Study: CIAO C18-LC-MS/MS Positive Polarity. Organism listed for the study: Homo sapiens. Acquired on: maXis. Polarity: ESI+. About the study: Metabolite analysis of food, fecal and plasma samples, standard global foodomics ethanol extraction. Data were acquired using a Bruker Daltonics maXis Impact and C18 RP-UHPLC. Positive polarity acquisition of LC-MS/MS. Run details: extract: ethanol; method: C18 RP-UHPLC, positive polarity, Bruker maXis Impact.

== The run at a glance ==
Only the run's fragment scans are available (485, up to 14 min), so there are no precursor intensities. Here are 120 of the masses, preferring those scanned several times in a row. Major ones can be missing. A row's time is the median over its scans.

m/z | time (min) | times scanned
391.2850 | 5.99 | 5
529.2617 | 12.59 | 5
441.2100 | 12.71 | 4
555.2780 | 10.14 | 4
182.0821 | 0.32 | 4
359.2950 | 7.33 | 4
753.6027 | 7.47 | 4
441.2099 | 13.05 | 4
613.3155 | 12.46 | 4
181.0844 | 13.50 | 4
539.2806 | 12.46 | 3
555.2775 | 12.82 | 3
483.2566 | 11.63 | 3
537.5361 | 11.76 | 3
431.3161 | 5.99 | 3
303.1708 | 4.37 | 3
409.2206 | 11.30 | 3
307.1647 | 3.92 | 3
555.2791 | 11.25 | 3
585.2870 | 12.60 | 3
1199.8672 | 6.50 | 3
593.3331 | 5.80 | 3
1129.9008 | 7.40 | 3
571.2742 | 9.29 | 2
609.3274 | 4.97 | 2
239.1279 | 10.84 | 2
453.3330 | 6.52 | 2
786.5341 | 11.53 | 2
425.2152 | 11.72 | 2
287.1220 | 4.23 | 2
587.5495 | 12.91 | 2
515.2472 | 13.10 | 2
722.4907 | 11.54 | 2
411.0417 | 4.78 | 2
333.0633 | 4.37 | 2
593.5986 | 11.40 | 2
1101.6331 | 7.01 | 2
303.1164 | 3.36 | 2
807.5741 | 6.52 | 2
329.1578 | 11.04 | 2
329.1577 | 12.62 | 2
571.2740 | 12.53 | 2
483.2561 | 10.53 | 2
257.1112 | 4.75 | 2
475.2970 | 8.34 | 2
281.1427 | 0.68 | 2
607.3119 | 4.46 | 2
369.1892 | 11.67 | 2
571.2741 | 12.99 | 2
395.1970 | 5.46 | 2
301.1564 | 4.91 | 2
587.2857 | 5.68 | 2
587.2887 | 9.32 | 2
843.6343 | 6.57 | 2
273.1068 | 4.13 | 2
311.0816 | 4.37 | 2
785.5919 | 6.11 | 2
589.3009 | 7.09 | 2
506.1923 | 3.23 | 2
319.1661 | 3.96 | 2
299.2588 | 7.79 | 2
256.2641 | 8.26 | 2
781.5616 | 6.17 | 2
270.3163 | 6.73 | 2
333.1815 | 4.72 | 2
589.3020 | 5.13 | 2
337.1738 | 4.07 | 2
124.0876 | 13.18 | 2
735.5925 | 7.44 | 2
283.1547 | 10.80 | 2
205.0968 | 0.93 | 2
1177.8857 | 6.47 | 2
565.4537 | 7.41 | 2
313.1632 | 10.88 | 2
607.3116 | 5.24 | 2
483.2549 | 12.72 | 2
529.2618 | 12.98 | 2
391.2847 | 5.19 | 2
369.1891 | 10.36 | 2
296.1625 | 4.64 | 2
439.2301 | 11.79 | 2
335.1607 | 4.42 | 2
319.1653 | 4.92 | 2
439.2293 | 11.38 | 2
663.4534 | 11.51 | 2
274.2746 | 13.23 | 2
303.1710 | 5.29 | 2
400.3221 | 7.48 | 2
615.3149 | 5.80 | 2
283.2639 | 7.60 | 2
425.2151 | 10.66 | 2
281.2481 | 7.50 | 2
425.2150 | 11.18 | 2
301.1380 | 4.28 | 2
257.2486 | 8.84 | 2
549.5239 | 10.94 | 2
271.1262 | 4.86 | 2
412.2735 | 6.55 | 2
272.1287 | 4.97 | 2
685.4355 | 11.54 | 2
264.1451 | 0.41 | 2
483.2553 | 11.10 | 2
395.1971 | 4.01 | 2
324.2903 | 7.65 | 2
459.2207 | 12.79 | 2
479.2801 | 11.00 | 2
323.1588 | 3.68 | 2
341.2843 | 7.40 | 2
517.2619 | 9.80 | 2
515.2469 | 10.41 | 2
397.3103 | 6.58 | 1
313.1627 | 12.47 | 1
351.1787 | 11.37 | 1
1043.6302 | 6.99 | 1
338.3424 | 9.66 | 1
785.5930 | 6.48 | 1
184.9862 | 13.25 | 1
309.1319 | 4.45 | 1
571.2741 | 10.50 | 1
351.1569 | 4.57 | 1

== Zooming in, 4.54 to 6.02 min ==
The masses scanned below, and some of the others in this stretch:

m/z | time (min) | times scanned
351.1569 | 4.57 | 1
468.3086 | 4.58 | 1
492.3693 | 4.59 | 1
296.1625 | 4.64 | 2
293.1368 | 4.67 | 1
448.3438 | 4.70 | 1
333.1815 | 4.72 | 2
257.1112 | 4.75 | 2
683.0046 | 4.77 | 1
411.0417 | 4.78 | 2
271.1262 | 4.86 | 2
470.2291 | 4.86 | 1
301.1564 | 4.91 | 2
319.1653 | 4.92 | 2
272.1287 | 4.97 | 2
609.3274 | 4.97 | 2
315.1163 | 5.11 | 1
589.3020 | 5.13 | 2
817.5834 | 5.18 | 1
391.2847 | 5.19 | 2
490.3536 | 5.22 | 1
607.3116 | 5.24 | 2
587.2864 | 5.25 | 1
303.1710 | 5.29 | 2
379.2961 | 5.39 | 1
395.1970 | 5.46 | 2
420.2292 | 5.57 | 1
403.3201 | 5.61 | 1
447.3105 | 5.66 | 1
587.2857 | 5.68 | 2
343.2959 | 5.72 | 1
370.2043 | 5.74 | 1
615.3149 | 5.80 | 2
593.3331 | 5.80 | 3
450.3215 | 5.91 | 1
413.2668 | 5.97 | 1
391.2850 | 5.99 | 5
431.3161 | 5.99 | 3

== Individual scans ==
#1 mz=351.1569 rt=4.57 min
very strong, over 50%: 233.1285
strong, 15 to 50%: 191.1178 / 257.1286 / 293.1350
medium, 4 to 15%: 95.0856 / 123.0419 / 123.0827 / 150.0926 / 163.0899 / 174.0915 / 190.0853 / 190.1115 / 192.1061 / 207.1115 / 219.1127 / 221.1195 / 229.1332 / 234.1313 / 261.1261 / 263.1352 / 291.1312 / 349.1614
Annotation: Fragments with one fitting formula: 150.0926 C9H12NO+, 95.0856 C7H11+.

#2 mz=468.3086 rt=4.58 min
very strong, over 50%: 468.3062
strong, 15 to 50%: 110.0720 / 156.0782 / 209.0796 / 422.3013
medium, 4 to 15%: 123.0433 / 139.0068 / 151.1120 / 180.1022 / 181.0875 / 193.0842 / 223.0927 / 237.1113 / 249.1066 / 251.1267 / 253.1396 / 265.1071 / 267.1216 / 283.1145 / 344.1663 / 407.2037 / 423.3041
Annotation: Likely formula C24H41N3O6 ([M+H]+, ion C24H42N3O6+). This scan alone may not settle the call. Estimated probability 0.71.
Peak assignments: 110.0720 C5H8N3+ | 151.1120 C10H15O+ | 156.0782 C6H10N3O2+ | 180.1022 C10H14NO2+ | 181.0875 C10H13O3+ | 223.0927 C7H15N2O6+ | 251.1267 C12H17N3O3+• | 253.1396 C9H21N2O6+ | 267.1216 C12H17N3O4+• | 422.3013 C23H40N3O4+ | 468.3062 precursor

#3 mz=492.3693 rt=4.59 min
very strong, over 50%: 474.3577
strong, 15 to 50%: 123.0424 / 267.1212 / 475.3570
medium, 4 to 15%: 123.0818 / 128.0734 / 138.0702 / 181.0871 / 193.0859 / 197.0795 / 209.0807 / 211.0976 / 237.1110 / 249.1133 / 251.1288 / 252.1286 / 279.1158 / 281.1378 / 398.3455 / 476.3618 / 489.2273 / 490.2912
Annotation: Best ion formula, uncertain: C29H50NO5+. Estimated probability 0.80.
Peak assignments: 181.0871 C10H13O3+ | 193.0859 C11H13O3+ | 211.0976 C11H15O4+ | 249.1133 C14H17O4+ | 251.1288 C14H19O4+ | 398.3455 C27H44NO+ | 474.3577 C29H48NO4+

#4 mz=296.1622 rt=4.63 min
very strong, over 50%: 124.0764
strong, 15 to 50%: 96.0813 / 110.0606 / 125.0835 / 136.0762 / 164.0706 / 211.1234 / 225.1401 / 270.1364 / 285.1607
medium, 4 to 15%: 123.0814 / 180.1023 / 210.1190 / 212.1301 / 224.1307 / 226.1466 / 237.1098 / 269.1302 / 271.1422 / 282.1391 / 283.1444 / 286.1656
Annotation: Fragments with one fitting formula: 124.0764 C7H10NO+, 96.0813 C6H10N+.

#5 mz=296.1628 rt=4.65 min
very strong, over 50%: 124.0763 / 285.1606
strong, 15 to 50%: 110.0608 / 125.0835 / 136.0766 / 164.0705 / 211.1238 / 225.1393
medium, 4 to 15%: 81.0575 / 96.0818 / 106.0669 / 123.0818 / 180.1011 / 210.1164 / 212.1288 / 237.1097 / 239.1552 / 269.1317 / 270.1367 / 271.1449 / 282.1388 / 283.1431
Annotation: Fragments with one fitting formula: 136.0766 C8H10NO+, 110.0608 C6H8NO+, 96.0818 C6H10N+. Commonly read as 136.0766 (tyrosine immonium), though other structures fit.

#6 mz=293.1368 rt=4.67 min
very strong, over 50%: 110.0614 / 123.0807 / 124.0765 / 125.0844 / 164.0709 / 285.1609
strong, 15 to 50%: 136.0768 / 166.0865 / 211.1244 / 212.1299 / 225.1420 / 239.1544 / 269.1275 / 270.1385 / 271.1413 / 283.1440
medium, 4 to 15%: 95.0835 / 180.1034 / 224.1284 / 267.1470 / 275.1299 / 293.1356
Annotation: Fragments with one fitting formula: 136.0768 C8H10NO+, 124.0765 C7H10NO+, 110.0614 C6H8NO+. Commonly read as 136.0768 (tyrosine immonium), though other structures fit.

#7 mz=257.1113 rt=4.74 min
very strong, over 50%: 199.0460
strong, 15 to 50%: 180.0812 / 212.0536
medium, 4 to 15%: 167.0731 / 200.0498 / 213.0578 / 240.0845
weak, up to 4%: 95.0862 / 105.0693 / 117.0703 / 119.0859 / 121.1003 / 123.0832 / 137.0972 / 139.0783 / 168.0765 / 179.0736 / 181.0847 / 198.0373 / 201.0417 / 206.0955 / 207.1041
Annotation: [M+H]+ of C15H16N2S; best candidate, uncertain: Dinorpromazine, NCCCN1c2ccccc2Sc2ccccc21. Estimated probability 0.62. Class: Benzothiazines.
Peak assignments: 180.0812 C13H10N+ | 199.0460 C12H9NS+• | 212.0536 C13H10NS+ | 240.0845 C15H14NS+
Chance of each structure: Dinorpromazine, NCCCN1c2ccccc2Sc2ccccc21 as [M+H]+ 0.62 | 10-prop-2-enylphenothiazine, C=CCN1c2ccccc2Sc2ccccc21 as [M+NH4]+ 0.04 | not listed 0.34

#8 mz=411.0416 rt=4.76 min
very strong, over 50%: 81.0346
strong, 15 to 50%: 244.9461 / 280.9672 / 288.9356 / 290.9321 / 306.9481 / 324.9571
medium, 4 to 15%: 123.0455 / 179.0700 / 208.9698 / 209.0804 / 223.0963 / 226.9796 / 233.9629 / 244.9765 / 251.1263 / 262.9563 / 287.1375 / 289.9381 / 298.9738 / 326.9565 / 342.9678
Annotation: Likely inorganic or metal-containing ion. Estimated probability 0.80.

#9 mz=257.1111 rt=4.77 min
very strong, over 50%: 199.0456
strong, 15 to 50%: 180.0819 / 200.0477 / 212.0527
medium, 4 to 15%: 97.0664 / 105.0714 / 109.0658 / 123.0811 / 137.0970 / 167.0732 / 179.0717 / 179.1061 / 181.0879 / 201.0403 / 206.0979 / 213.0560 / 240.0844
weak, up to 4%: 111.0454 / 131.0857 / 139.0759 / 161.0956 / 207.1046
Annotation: Ranked ion formulas (unconfirmed): C15H17N2S+, score 0.92. The first would be C15H16N2S as [M+H]+. Assuming C15H17N2S+: assigned product ions: 240.0844 C15H14NS+, 212.0527 C13H10NS+, 206.0979 C15H12N+, 180.0819 C13H10N+.

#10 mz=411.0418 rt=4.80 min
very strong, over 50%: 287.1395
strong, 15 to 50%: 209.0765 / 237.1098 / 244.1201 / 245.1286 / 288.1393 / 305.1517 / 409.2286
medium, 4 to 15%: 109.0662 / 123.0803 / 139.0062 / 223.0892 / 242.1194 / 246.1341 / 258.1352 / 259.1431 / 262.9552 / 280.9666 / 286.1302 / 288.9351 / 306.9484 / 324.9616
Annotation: Likely inorganic or metal-containing ion. This scan alone may not settle the call. Estimated probability 0.78.

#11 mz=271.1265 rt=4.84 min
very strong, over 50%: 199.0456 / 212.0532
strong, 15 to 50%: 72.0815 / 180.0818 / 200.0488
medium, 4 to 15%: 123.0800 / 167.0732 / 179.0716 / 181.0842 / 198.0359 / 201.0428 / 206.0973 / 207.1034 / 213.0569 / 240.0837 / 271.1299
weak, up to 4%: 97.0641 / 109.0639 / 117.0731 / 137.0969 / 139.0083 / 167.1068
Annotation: [M+H]+ of C16H18N2S; best candidate, uncertain: N-Desmethylpromazine, CNCCCN1c2ccccc2Sc2ccccc21. Estimated probability 0.60. Class: Benzothiazines.
Peak assignments: 72.0815 C4H10N+ | 180.0818 C13H10N+ | 199.0456 C12H9NS+• | 206.0973 C15H12N+ | 212.0532 C13H10NS+ | 271.1299 precursor
Chance of each structure for C16H18N2S [M+H]+: N-Desmethylpromazine, CNCCCN1c2ccccc2Sc2ccccc21 0.60 | not listed 0.40

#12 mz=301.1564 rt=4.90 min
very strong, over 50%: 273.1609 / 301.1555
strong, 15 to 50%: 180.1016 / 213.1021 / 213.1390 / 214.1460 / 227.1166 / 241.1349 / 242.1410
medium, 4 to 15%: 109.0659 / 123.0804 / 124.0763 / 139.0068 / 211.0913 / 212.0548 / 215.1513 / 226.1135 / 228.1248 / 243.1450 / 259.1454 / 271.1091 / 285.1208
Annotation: Best ion formula, uncertain: C17H21N2O3+. This ion alone may not settle the call. Estimated probability 0.58.
Peak assignments: 109.0659 C7H9O+ | 124.0763 C7H10NO+ | 213.1021 C13H13N2O+ | 213.1390 C14H17N2+ | 241.1349 C15H17N2O+ | 259.1454 C15H19N2O2+ | 271.1091 C15H15N2O3+ | 273.1609 C16H21N2O2+ | 301.1555 precursor

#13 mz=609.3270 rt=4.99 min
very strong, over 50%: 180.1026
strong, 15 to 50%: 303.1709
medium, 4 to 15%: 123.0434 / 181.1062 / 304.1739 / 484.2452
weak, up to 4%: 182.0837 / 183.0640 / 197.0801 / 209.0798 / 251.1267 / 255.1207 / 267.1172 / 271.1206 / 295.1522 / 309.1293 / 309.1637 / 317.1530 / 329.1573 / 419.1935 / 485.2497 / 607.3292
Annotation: Likely formula C33H44N4O7 ([M+H]+, ion C33H45N4O7+). Estimated probability 0.83. Class: Tetrapyrroles and derivatives.
Peak assignments: 180.1026 C10H14NO2+ | 303.1709 C17H23N2O3+ | 484.2452 C26H34N3O6+

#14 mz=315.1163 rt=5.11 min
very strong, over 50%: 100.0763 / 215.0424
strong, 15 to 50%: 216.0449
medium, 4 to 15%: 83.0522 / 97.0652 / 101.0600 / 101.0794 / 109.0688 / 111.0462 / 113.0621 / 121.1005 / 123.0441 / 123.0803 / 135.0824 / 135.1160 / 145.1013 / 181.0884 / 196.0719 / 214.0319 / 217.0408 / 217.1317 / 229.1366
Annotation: Best ion formula, uncertain: C17H19N2O2S+. Estimated probability 0.59. Class: Benzothiazines.
Peak assignments: 97.0652 C6H9O+ | 100.0763 C5H10NO+ | 101.0600 C5H9O2+ | 145.1013 C11H13+ | 181.0884 C13H11N+• | 214.0319 C12H8NOS+
Chance of each structure for C17H18N2O2S [M+H]+: CC(=O)NCCCN1c2ccccc2S(=O)c2ccccc21 (in silico) 0.20 | not listed 0.80

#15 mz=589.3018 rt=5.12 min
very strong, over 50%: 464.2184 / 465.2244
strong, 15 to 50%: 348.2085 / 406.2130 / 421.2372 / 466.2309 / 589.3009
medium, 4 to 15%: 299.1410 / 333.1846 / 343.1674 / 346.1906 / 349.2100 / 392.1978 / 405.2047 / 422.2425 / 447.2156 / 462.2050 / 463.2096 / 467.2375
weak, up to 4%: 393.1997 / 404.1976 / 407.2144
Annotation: Likely formula C33H40N4O6 ([M+H]+, ion C33H41N4O6+). Estimated probability 0.86.
Peak assignments: 299.1410 C17H19N2O3+ | 343.1674 C19H23N2O4+ | 346.1906 C19H26N2O4+• | 348.2085 C22H26N3O+ | 392.1978 C23H26N3O3+ | 405.2047 C21H29N2O6+ | 406.2130 C24H28N3O3+ | 462.2050 C26H28N3O5+ | 463.2096 C26H29N3O5+• | 464.2184 C26H30N3O5+ | 467.2375 C30H31N2O3+ | 589.3009 precursor
Chance of each structure for C33H40N4O6 [M+H]+: CC=C1C(=CC2=NC(=Cc3[nH]c(CC4NC(=O)C(CC)=C4C)c(C)c3CCC(=O)O)C(CCC(=O)O)=C2C)NC(=O)C1C (in silico) 0.13 | not listed 0.87

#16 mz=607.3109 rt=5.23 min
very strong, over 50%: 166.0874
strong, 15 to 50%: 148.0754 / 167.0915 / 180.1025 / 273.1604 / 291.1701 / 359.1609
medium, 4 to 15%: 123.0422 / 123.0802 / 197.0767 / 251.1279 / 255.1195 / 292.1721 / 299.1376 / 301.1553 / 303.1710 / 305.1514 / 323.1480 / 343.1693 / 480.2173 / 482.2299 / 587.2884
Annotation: Best ion formula, uncertain: C33H43N4O7+. Estimated probability 0.88. Class: Tetrapyrroles and derivatives.
Peak assignments: 166.0874 C9H12NO2+ | 180.1025 C10H14NO2+ | 273.1604 C16H21N2O2+ | 291.1701 C16H23N2O3+ | 301.1553 C17H21N2O3+ | 303.1710 C17H23N2O3+ | 305.1514 C16H21N2O4+ | 323.1480 C15H21N3O5+• | 359.1609 C19H23N2O5+ | 482.2299 C26H32N3O6+

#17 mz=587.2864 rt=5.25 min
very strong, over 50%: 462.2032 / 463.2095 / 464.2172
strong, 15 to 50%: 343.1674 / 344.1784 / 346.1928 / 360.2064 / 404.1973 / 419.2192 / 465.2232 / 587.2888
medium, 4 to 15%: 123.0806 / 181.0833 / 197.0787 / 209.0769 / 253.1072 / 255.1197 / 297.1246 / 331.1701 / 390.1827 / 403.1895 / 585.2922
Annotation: Likely formula C33H38N4O6 ([M+H]+, ion C33H39N4O6+). Estimated probability 0.88. Class: Tetrapyrroles and derivatives.
Peak assignments: 181.0833 C5H13N2O5+ | 253.1072 C13H17O5+ | 297.1246 C17H17N2O3+ | 331.1701 C23H23O2+ | 343.1674 C19H23N2O4+ | 344.1784 C22H22N3O+ | 346.1928 C22H24N3O+ | 360.2064 C20H28N2O4+• | 390.1827 C23H24N3O3+ | 403.1895 C21H27N2O6+ | 404.1973 C24H26N3O3+ | 419.2192 C22H31N2O6+ | 462.2032 C26H28N3O5+ | 587.2888 precursor
Chance of each structure for C33H38N4O6 [M+H]+: C=CC1=C(C)C(=O)NC1=CC1=NC(=Cc2[nH]c(CC3NC(=O)C(CC)=C3C)c(C)c2CCC(=O)O)C(CCC(=O)O)=C1C (in silico) 0.12 | not listed 0.88

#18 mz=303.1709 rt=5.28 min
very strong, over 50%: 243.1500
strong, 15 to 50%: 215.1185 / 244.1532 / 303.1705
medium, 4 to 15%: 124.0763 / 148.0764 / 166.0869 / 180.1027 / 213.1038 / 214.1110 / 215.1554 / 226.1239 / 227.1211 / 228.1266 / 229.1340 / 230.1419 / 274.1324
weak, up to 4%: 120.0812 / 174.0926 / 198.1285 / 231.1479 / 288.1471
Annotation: Tentatively CCC1=C(C)C(=O)NC1=Cc1[nH]c(C)c(CCC(=O)O)c1C or a related isomer (C17H22N2O3, [M+H]+). Estimated probability 0.52. Class: Tetrapyrroles and derivatives.
Peak assignments: 124.0763 C7H10NO+ | 148.0764 C9H10NO+ | 166.0869 C9H12NO2+ | 180.1027 C10H14NO2+ | 213.1038 C13H13N2O+ | 215.1185 C13H15N2O+ | 215.1554 C14H19N2+ | 226.1239 C15H16NO+ | 228.1266 C14H16N2O+• | 229.1340 C14H17N2O+ | 230.1419 C14H18N2O+• | 243.1500 C15H19N2O+ | 303.1705 precursor
Chance of each structure for C17H22N2O3 [M+H]+: CCC1=C(C)C(=O)NC1=Cc1[nH]c(C)c(CCC(=O)O)c1C 0.10 | CCC1=C(CC)C(=Cc2[nH]cc(CCC(=O)O)c2C)NC1=O 0.04 | CCC1=C(C)C(=O)NC1=Cc1cc(C)c(CCCC(=O)O)[nH]1 0.03 | not listed 0.83

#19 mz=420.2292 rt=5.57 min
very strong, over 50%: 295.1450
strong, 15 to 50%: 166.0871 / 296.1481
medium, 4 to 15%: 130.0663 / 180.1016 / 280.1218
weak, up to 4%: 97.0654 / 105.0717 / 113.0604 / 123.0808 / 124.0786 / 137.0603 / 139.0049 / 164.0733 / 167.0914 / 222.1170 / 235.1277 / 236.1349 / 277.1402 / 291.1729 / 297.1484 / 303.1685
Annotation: Best ion formula, uncertain: C25H30N3O3+. Estimated probability 0.61.
Peak assignments: 130.0663 C9H8N+ | 166.0871 C9H12NO2+ | 295.1450 C18H19N2O2+

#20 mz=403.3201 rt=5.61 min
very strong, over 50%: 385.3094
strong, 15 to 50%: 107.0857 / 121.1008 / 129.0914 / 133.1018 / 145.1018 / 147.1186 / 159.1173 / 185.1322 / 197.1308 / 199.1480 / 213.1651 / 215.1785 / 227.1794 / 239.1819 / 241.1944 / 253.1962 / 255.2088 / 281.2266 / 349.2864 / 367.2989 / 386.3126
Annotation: Ion formula C26H43O3+; adduct and structure open. This scan alone may not settle the call.

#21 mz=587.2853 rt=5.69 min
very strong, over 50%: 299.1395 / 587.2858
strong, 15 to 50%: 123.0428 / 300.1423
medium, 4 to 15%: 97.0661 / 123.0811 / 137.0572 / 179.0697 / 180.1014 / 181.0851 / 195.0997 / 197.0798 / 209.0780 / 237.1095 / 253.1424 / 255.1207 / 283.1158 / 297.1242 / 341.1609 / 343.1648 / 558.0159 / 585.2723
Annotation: Best ion formula, uncertain: C33H39N4O6+. This scan alone may not settle the call. Estimated probability 0.78.
Peak assignments: 97.0661 C6H9O+ | 297.1242 C17H17N2O3+ | 299.1395 C17H19N2O3+ | 341.1609 C18H21N4O3+ | 343.1648 C14H23N4O6+ | 587.2858 precursor
Chance of each structure for C33H38N4O6 [M+H]+: CC=C1C(=Cc2[nH]c(C=c3[nH]c(=CC4=NC(=O)C(CC)=C4C)c(C)c3CCC(=O)O)c(CCC(=O)O)c2C)N=C(O)C1C 0.11 | C=Cc1c(CC2=NC(=O)C(CCC(=O)O)=C2C)[nH]c(Cc2[nH]c(CC3=NC(=O)C(CCC(=O)O)=C3C)c(C)c2CC)c1C 0.04 | not listed 0.85

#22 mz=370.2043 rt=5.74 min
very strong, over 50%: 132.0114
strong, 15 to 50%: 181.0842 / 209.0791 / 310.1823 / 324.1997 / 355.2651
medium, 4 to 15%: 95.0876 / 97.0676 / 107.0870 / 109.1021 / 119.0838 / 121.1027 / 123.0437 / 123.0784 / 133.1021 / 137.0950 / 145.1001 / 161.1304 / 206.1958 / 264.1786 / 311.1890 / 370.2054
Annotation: Best ion formula, uncertain: C19H32NO4S+.

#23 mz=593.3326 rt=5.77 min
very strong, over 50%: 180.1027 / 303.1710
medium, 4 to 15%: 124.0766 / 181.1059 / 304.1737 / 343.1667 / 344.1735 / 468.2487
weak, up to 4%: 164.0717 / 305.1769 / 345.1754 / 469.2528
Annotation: [M+H]+ of C33H44N4O6; best candidate, uncertain: Urobilinogen, CCC1=C(C)C(Cc2[nH]c(Cc3[nH]c(CC4NC(=O)C(C)=C4CC)c(C)c3CCC(=O)O)c(CCC(=O)O)c2C)NC1=O. Estimated probability 0.65. Class: Tetrapyrroles and derivatives.
Peak assignments: 124.0766 C7H10NO+ | 180.1027 C10H14NO2+ | 303.1710 C17H23N2O3+ | 343.1667 C19H23N2O4+ | 344.1735 C19H24N2O4+• | 468.2487 C26H34N3O5+
Chance of each structure for C33H44N4O6 [M+H]+: Urobilinogen, CCC1=C(C)C(Cc2[nH]c(Cc3[nH]c(CC4NC(=O)C(C)=C4CC)c(C)c3CCC(=O)O)c(CCC(=O)O)c2C)NC1=O 0.65 | CCC1=C(C)C(Cc2[nH]c(Cc3[nH]c(CC4NC(=O)C(CC)=C4C)c(C)c3CCC(=O)O)c(CCC(=O)O)c2C)NC1=O 0.06 | not listed 0.29

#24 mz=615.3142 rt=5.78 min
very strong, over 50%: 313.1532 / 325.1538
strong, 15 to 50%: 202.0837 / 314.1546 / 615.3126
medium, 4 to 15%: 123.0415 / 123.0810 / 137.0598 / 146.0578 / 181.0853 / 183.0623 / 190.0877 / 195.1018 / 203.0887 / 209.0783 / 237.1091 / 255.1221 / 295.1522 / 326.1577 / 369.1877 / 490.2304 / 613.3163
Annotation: Appears at about the same time as scan 23, and together they fit one molecule, C33H44N4O6, as [M+H]+ there and [M+Na]+ here. [M+Na]+ of C33H44N4O6; best candidate, uncertain: Urobilinogen, CCC1=C(C)C(Cc2[nH]c(Cc3[nH]c(CC4NC(=O)C(C)=C4CC)c(C)c3CCC(=O)O)c(CCC(=O)O)c2C)NC1=O. Estimated probability 0.51. Class: Tetrapyrroles and derivatives.
Peak assignments: 146.0578 C7H9NNaO+ | 183.0623 C4H11N2O6+ | 190.0877 C11H12NO2+ | 295.1522 C14H24NaO5+ | 369.1877 C26H25O2+ | 615.3126 precursor
Chance of each structure for C33H44N4O6 [M+Na]+: Urobilinogen, CCC1=C(C)C(Cc2[nH]c(Cc3[nH]c(CC4NC(=O)C(C)=C4CC)c(C)c3CCC(=O)O)c(CCC(=O)O)c2C)NC1=O 0.51 | CCC1=C(C)C(Cc2[nH]c(Cc3[nH]c(CC4NC(=O)C(CC)=C4C)c(C)c3CCC(=O)O)c(CCC(=O)O)c2C)NC1=O 0.16 | not listed 0.33

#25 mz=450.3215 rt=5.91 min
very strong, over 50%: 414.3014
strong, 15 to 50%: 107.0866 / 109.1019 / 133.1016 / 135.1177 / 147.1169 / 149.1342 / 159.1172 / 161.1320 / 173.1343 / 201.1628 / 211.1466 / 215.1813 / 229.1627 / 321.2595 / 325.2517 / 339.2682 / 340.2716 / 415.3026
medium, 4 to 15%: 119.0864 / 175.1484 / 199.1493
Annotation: Likely Glycoursodeoxycholic acid, CC(CCC(=O)NCC(=O)O)C1CCC2C3C(O)CC4CC(O)CCC4(C)C3CCC12C (C26H43NO5, [M+H]+). Estimated probability 0.80. Class: Steroids and steroid derivatives.
Peak assignments: 107.0866 C8H11+ | 109.1019 C8H13+ | 119.0864 C9H11+ | 133.1016 C10H13+ | 135.1177 C10H15+ | 147.1169 C11H15+ | 159.1172 C12H15+ | 175.1484 C13H19+ | 199.1493 C15H19+ | 215.1813 C16H23+ | 321.2595 C24H33+ | 339.2682 C24H35O+ | 414.3014 C26H40NO3+
Chance of each structure for C26H43NO5 [M+H]+: Glycoursodeoxycholic acid, CC(CCC(=O)NCC(=O)O)C1CCC2C3C(O)CC4CC(O)CCC4(C)C3CCC12C 0.80 | glycodeoxycholic acid, CC(CCC(=O)NCC(=O)O)C1CCC2C3CCC4CC(O)CCC4(C)C3CC(O)C12C 0.03 | not listed 0.17

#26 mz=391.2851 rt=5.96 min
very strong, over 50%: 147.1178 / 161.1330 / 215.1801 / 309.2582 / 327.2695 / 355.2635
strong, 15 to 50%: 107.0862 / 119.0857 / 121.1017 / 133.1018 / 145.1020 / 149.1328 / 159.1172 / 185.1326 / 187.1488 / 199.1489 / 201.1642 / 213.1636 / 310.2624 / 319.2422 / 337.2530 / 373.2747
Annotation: Putatively 12-Ketolithocholic acid (C24H38O4, [M+H]+): C1CC(O)CC2CCC3C(CC(=O)C4(C)C(C(C)CCC(=O)O)CCC34)C12C. (Steroids and steroid derivatives).
Peak assignments: 107.0862 C8H11+ | 119.0857 C9H11+ | 133.1018 C10H13+ | 145.1020 C11H13+ | 147.1178 C11H15+ | 149.1328 C11H17+ | 159.1172 C12H15+ | 161.1330 C12H17+ | 185.1326 C14H17+ | 187.1488 C14H19+ | 199.1489 C15H19+ | 201.1642 C15H21+ | 213.1636 C16H21+ | 215.1801 C16H23+ | 309.2582 C23H33+ | 319.2422 C24H31+ | 327.2695 C23H35O+ | 337.2530 C24H33O+ | 355.2635 C24H35O2+ | 373.2747 C24H37O3+

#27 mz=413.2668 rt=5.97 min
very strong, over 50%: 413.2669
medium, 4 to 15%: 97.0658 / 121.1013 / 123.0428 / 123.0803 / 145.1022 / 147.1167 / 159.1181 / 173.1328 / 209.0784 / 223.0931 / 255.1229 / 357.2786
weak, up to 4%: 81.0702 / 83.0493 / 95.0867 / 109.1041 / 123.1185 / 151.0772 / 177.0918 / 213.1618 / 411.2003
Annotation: Appears at about the same time as scan 26, and the two masses fit one molecule, C24H38O4, as [M+H]+ there and [M+Na]+ here. That would make the ion C24H38NaO4+.
Peak assignments: 81.0702 C6H9+ | 83.0493 C5H7O+ | 95.0867 C7H11+ | 97.0658 C6H9O+ | 145.1022 C11H13+ | 147.1167 C11H15+ | 159.1181 C12H15+ | 173.1328 C13H17+ | 177.0918 C11H13O2+ | 413.2669 precursor
Chance of each structure for C24H38O4 [M+Na]+: Apocholic acid, CC(CCC(=O)O)C1CCC2=C3CCC4CC(O)CCC4(C)C3CC(O)C21C 0.11 | not listed 0.89

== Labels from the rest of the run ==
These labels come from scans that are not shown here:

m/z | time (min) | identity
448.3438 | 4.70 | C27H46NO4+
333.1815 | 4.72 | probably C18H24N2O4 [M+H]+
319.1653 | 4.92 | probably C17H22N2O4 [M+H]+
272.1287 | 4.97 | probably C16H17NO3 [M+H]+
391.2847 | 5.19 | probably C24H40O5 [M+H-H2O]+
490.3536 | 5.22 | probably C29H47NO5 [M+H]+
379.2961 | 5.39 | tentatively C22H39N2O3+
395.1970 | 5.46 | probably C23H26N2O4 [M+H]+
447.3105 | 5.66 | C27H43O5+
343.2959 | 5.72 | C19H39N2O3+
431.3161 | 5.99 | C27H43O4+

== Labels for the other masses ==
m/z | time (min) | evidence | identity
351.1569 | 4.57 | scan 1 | unlabelled
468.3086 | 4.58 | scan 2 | probably C24H41N3O6 [M+H]+
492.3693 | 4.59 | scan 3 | tentatively C29H50NO5+
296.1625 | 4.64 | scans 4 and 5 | unlabelled
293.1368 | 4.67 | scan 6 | unlabelled
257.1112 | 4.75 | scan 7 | tentatively Dinorpromazine, C15H16N2S [M+H]+
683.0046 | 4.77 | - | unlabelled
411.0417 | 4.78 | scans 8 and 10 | probably an inorganic or metal-containing ion
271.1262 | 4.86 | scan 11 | tentatively N-Desmethylpromazine, C16H18N2S [M+H]+
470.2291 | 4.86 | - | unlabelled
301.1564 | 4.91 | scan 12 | tentatively C17H21N2O3+
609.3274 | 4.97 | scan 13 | probably C33H44N4O7 [M+H]+
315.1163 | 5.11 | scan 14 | tentatively C17H19N2O2S+
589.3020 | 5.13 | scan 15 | probably C33H40N4O6 [M+H]+
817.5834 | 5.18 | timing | probably [2M+H]+ of the molecule that gives 391.2847 (C24H40O5)
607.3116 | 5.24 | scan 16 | tentatively C33H43N4O7+
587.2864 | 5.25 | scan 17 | probably C33H38N4O6 [M+H]+
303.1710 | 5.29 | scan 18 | tentatively CCC1=C(C)C(=O)NC1=Cc1[nH]c(C)c(CCC(=O)O)c1C or an isomer, C17H22N2O3 [M+H]+
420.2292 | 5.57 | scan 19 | tentatively C25H30N3O3+
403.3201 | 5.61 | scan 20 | probably C26H43O3+
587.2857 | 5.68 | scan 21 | tentatively C33H39N4O6+
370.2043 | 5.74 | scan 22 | tentatively C19H32NO4S+
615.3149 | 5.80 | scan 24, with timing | probably [M+Na]+ of the molecule that gives 593.3331 (tentatively Urobilinogen)
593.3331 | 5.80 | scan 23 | tentatively Urobilinogen, C33H44N4O6 [M+H]+
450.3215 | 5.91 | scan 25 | likely Glycoursodeoxycholic acid, C26H43NO5 [M+H]+
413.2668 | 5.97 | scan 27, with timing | probably [M+Na]+ of the molecule that gives 391.2850 (putatively 12-Ketolithocholic acid)
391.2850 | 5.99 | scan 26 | putatively 12-Ketolithocholic acid, C24H38O4 [M+H]+

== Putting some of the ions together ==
- At 5.19 min, 2 masses probably come from one molecule, C24H40O5: 391.2847 [M+H-H2O]+ and 817.5834 [2M+H]+.
- At 5.80 min, 2 masses probably come from one molecule, tentatively Urobilinogen (C33H44N4O6): 593.3331 [M+H]+ and 615.3149 [M+Na]+.
- At 5.99 min, 2 masses probably come from one molecule, putatively 12-Ketolithocholic acid (C24H38O4): 391.2850 [M+H]+ and 413.2668 [M+Na]+.